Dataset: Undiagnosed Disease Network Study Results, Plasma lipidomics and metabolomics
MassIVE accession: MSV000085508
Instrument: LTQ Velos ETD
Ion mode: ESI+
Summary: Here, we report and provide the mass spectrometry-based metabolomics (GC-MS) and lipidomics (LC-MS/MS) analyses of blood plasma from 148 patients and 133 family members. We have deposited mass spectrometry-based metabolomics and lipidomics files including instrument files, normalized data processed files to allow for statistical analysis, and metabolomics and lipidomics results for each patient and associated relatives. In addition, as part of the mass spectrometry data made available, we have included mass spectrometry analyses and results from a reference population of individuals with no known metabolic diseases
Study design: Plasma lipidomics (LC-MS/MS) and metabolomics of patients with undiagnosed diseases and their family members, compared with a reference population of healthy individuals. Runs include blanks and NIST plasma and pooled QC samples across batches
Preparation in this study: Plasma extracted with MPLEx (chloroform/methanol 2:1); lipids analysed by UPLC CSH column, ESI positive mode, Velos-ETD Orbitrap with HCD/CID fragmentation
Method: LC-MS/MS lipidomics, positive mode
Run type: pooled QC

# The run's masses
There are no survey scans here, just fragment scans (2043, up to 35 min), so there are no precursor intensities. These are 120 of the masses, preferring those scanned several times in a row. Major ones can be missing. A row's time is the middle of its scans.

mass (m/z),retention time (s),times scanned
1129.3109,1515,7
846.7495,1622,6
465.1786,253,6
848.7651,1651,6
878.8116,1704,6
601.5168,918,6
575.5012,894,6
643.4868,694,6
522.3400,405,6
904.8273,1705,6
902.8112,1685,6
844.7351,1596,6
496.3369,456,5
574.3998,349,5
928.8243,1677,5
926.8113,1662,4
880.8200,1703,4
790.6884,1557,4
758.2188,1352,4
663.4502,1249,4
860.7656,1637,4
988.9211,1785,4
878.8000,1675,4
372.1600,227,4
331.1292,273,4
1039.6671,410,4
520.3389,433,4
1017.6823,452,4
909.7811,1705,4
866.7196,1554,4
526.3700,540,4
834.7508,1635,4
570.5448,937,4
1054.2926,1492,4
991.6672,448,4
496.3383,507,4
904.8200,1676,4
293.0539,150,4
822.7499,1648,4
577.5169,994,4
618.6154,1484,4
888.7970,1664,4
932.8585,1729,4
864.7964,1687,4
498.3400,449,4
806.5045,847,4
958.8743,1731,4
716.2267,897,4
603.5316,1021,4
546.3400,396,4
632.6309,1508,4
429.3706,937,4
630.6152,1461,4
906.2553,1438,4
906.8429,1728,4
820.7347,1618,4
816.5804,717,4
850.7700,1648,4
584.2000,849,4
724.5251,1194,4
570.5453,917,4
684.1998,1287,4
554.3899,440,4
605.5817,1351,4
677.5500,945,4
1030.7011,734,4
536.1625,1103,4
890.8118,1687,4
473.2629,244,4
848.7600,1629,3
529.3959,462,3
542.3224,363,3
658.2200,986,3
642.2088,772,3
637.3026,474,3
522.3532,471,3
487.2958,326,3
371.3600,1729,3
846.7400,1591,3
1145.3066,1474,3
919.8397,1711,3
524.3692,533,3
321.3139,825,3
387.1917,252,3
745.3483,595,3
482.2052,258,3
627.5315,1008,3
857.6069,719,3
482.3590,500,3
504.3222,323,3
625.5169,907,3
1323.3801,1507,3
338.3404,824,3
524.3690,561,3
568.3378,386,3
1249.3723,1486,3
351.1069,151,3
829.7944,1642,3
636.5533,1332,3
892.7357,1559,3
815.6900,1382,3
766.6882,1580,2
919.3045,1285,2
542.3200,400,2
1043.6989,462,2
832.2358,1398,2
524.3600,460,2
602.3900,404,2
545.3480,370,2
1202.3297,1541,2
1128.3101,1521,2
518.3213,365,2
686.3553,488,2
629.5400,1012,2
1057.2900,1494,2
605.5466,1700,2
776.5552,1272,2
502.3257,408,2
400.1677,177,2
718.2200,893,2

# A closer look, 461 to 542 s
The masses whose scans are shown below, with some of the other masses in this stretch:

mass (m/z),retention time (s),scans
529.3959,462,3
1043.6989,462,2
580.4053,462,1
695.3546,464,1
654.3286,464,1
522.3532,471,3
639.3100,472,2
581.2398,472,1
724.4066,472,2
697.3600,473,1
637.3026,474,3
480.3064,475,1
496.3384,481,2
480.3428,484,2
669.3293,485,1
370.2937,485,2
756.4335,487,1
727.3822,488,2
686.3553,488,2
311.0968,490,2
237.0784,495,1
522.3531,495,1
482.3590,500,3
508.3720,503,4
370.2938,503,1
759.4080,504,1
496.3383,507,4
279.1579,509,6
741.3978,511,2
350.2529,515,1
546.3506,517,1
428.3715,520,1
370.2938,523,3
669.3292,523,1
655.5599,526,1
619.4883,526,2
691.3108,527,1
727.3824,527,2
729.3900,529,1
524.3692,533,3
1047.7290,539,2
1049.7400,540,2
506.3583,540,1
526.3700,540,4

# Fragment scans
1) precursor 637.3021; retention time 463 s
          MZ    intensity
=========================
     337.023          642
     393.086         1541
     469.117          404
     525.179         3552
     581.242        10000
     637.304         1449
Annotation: Mass differences fit C4H8 to 581.242. Ranked ion formulas (unconfirmed): C27H50NaO15+ 0.41. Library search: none.

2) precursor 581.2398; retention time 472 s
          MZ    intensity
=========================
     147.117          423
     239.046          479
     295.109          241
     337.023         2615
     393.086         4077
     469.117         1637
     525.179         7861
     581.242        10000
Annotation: Mass differences fit C4H8 to 525.179. Ranked ion formulas (unconfirmed): C25H41O15+ 0.74. The first would be C25H40O15 as [M+H]+. Under C25H41O15+: peaks explained: 525.179 C21H33O15+, 469.117 C17H25O15+, 393.086 C11H21O15+, 147.117 C11H15+. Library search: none.

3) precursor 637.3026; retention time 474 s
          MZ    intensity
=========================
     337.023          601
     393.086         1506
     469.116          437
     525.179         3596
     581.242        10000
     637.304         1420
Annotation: Ion formula probably C33H51O8P2+. This ion alone may not settle the call.
Annotated peaks:
  637.304 C33H51O8P2+ (precursor)
  581.242 C29H43O8P2+ (C4H8 lost)
  525.179 C25H35O8P2+ (C8H16 lost)
  469.116 C21H27O8P2+ (C12H24 lost)
  393.086 C15H23O8P2+

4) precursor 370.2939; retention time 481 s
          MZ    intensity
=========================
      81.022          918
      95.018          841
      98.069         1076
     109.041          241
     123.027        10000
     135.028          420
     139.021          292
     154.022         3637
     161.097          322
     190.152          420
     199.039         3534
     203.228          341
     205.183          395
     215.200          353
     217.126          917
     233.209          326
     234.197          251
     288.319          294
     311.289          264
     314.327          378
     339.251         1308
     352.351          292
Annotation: Ion formula probably C21H40NO4+. This scan alone may not settle the call.

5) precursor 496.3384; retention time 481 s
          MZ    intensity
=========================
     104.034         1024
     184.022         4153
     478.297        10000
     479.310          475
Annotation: Composition C24H51NO7P+; not identified further. This scan alone may not settle the call. Some main peaks are unassigned, so the spectrum may be mixed.

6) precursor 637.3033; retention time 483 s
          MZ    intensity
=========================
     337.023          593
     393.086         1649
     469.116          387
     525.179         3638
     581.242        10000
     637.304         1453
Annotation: Ion formula probably C33H51O8P2+. This ion alone may not settle the call.
Annotated peaks:
  637.304 C33H51O8P2+ (precursor)
  581.242 C29H43O8P2+ (C4H8 lost)
  525.179 C25H35O8P2+ (C8H16 lost)
  393.086 C15H23O8P2+

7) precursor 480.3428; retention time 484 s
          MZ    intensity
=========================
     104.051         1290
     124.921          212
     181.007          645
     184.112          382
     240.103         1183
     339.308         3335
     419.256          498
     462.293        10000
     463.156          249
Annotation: Ion formula probably C24H51NO6P+. This scan alone may not settle the call. Some main peaks are unassigned, so the spectrum may be mixed.

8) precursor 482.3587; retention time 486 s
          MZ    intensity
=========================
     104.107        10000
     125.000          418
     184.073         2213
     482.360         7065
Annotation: Likely the lipid LPC O-16:0 (C24H52NO6P, [M+H]+).
Annotated peaks:
  482.360 C24H53NO6P+ (precursor)
  184.073 C5H15NO4P+
  125.000 C2H6O4P+
  104.107 C5H14NO+

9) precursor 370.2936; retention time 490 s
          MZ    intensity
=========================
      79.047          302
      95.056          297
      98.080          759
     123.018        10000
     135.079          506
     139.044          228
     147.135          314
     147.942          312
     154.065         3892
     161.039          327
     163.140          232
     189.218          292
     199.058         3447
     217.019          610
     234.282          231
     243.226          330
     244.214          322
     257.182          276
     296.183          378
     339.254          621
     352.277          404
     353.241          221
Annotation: Ion formula probably C21H40NO4+. This scan alone may not settle the call.

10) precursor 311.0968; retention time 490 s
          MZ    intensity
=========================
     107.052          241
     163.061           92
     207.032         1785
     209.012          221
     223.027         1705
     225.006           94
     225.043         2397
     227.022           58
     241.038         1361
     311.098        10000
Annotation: Reads as siloxane background ion.

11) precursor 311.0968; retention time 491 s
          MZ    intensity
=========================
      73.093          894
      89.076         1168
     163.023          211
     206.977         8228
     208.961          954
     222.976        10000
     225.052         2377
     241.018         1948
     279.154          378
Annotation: Reads as siloxane background ion. This scan alone may not settle the call.

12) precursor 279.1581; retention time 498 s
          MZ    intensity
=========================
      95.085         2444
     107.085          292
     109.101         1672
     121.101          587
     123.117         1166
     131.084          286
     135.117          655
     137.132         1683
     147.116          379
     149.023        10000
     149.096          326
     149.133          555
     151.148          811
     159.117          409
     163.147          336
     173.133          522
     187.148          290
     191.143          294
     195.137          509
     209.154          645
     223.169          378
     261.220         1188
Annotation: C16H23O4+; most likely C16H22O4 as [M+H]+. No structure assigned. Class: Benzene and substituted derivatives.
Annotated peaks:
  209.154 C13H21O2+ (C3H2O2 lost)
  195.137 C12H19O2+ (C4H4O2 lost)
  159.117 C12H15+ (C4H8O4 lost)
  151.148 C11H19+ (C5H4O4 lost)
  149.133 C11H17+ (C5H6O4 lost)
  149.023 C8H5O3+ (C8H18O lost)
  137.132 C10H17+ (C6H6O4 lost)
  135.117 C10H15+ (C6H8O4 lost)
  123.117 C9H15+ (C7H8O4 lost)
  121.101 C9H13+ (C7H10O4 lost)
  109.101 C8H13+ (C8H10O4 lost)
  95.085 C7H11+ (C9H12O4 lost)

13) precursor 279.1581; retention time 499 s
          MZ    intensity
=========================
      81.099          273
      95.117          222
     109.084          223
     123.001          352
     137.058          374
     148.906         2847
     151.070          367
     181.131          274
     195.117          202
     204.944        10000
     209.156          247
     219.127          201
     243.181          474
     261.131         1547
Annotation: Composition C16H23O4+; not identified further. This scan alone may not settle the call. Some main peaks are unassigned, so the spectrum may be mixed.

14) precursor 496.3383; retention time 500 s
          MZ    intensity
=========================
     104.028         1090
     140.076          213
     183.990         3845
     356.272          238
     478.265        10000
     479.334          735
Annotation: Composition C24H51NO7P+; not identified further. This scan alone may not settle the call. Some main peaks are unassigned, so the spectrum may be mixed.

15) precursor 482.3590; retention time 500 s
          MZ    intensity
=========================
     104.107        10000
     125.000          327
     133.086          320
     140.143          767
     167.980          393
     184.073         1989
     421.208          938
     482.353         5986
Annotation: Low-mass fragments fit 140.143 C9H18N+, 104.107 C5H14NO+. Ranked ion formulas (unconfirmed): C24H53NO6P+ 0.44. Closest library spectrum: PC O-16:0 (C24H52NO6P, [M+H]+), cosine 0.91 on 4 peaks; too weak to name it.

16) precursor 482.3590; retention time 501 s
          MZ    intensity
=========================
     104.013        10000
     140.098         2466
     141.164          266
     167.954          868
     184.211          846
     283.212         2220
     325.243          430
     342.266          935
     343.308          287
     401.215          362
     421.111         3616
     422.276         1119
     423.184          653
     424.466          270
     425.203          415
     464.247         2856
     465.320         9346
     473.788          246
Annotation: Ion formula probably C24H53NO6P+. This scan alone may not settle the call.

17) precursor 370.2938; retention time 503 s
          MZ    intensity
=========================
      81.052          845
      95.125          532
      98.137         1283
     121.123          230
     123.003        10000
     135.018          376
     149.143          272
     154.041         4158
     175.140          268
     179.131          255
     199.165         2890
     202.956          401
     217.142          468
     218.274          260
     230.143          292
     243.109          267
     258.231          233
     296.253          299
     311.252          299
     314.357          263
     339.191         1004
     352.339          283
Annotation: Ion formula probably C21H40NO4+. This scan alone may not settle the call.

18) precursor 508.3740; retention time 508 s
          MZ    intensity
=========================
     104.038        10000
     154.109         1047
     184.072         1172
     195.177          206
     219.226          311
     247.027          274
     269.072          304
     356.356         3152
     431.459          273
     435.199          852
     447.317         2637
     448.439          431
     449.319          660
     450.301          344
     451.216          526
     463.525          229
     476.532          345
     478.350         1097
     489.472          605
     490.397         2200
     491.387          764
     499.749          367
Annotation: Ion formula probably C26H55NO6P+.
Annotated peaks:
  184.072 C5H15NO4P+

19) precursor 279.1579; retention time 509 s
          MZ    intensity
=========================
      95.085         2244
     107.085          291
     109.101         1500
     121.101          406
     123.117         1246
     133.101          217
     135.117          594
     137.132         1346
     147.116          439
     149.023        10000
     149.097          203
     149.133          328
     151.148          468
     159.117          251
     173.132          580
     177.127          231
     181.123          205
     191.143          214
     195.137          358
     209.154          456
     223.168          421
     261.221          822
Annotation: C16H23O4+; most likely C16H22O4 as [M+H]+. No structure assigned. Class: Benzene and substituted derivatives.
Annotated peaks:
  223.168 C14H23O2+ (C2O2 lost)
  209.154 C13H21O2+ (C3H2O2 lost)
  173.132 C13H17+ (C3H6O4 lost)
  151.148 C11H19+ (C5H4O4 lost)
  149.023 C8H5O3+ (C8H18O lost)
  147.116 C11H15+ (C5H8O4 lost)
  137.132 C10H17+ (C6H6O4 lost)
  135.117 C10H15+ (C6H8O4 lost)
  123.117 C9H15+ (C7H8O4 lost)
  121.101 C9H13+ (C7H10O4 lost)
  109.101 C8H13+ (C8H10O4 lost)
  95.085 C7H11+ (C9H12O4 lost)

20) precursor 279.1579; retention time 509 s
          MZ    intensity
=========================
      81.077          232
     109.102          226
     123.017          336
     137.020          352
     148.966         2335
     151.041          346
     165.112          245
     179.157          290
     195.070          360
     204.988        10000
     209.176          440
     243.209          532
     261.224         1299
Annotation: Composition C16H23O4+; not identified further. This scan alone may not settle the call. Some main peaks are unassigned, so the spectrum may be mixed.

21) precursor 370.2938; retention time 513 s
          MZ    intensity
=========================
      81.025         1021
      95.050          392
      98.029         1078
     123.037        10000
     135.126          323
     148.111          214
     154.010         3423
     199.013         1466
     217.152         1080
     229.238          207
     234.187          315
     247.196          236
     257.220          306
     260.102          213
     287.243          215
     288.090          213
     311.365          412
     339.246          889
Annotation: Ion formula probably C21H40NO4+. This scan alone may not settle the call. Some main peaks are unassigned, so the spectrum may be mixed.

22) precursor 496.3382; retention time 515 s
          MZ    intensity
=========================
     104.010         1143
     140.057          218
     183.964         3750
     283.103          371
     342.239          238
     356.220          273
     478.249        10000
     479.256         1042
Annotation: Ion formula probably C24H51NO7P+. Some main peaks are unassigned, so the spectrum may be mixed.

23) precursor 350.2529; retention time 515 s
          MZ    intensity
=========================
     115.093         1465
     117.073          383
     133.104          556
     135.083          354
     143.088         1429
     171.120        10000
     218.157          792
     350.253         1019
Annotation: Ranked ion formulas (unconfirmed): C18H40NOS2+ 0.13. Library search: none.

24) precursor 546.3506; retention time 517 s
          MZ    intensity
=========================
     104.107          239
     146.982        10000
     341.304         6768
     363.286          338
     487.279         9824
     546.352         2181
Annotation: Likely the lipid LPC 18:0 (C26H54NO7P, [M+Na]+).
Annotated peaks:
  546.352 C26H54NNaO7P+ (precursor)
  487.279 C23H45NaO7P+ (C3H9N lost)
  341.304 C21H41O3+
  146.982 C2H5NaO4P+

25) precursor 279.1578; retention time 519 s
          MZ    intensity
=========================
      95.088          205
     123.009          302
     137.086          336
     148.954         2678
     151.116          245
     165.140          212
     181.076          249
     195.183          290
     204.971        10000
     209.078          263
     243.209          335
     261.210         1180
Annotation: Composition C16H23O4+; not identified further. This scan alone may not settle the call. Some main peaks are unassigned, so the spectrum may be mixed.

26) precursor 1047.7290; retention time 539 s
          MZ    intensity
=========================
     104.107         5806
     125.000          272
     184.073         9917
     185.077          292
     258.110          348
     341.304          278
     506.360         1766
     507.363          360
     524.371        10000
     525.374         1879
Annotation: Composition C52H109N2O14P2+; not identified further.
Annotated peaks:
  184.073 C5H15NO4P+
  104.107 C5H14NO+

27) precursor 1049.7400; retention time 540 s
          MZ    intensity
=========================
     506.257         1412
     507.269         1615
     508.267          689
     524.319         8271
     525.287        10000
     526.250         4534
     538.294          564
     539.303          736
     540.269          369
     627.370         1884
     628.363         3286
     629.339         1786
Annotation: Ion formula probably C52H109N2O14P2+. What was isolated is the M+2 isotope of that ion.

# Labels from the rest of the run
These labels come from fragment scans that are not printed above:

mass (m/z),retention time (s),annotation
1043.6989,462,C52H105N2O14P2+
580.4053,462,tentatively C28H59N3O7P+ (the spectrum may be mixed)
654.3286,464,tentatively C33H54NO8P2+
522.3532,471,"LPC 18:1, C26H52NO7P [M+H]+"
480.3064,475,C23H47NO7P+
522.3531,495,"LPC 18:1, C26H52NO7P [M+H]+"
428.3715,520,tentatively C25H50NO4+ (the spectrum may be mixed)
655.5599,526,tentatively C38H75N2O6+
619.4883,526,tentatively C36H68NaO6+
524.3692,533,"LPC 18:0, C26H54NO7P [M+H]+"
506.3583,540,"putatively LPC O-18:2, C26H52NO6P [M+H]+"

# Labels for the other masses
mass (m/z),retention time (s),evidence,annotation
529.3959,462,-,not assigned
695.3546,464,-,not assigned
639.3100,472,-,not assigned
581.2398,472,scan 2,not assigned
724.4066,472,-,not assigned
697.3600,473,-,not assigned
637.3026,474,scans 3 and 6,tentatively C33H51O8P2+
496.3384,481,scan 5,probably C24H51NO7P+ (the spectrum may be mixed)
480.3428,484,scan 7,tentatively C24H51NO6P+ (the spectrum may be mixed)
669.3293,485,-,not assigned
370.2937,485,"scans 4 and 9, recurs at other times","tentatively C21H40NO4+ (perhaps background, or a peak's tail)"
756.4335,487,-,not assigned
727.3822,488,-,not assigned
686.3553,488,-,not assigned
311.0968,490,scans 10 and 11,probably a siloxane background ion
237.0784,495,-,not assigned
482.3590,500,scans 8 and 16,"likely LPC O-16:0, C24H52NO6P [M+H]+"
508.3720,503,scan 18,tentatively C26H55NO6P+
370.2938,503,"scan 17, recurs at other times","tentatively C21H40NO4+ (perhaps background, or a peak's tail)"
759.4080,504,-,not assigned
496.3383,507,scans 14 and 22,probably C24H51NO7P+ (the spectrum may be mixed)
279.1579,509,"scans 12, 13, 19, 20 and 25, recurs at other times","probably C16H22O4 [M+H]+ (perhaps background, or a peak's tail)"
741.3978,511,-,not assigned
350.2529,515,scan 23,not assigned
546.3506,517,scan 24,"likely LPC 18:0, C26H54NO7P [M+Na]+"
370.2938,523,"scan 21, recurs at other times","tentatively C21H40NO4+ (the spectrum may be mixed) (perhaps background, or a peak's tail)"
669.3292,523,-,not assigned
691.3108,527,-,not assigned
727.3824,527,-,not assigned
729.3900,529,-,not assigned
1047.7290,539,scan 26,C52H109N2O14P2+
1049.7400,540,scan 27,perhaps an isotope peak of C52H109N2O14P2+
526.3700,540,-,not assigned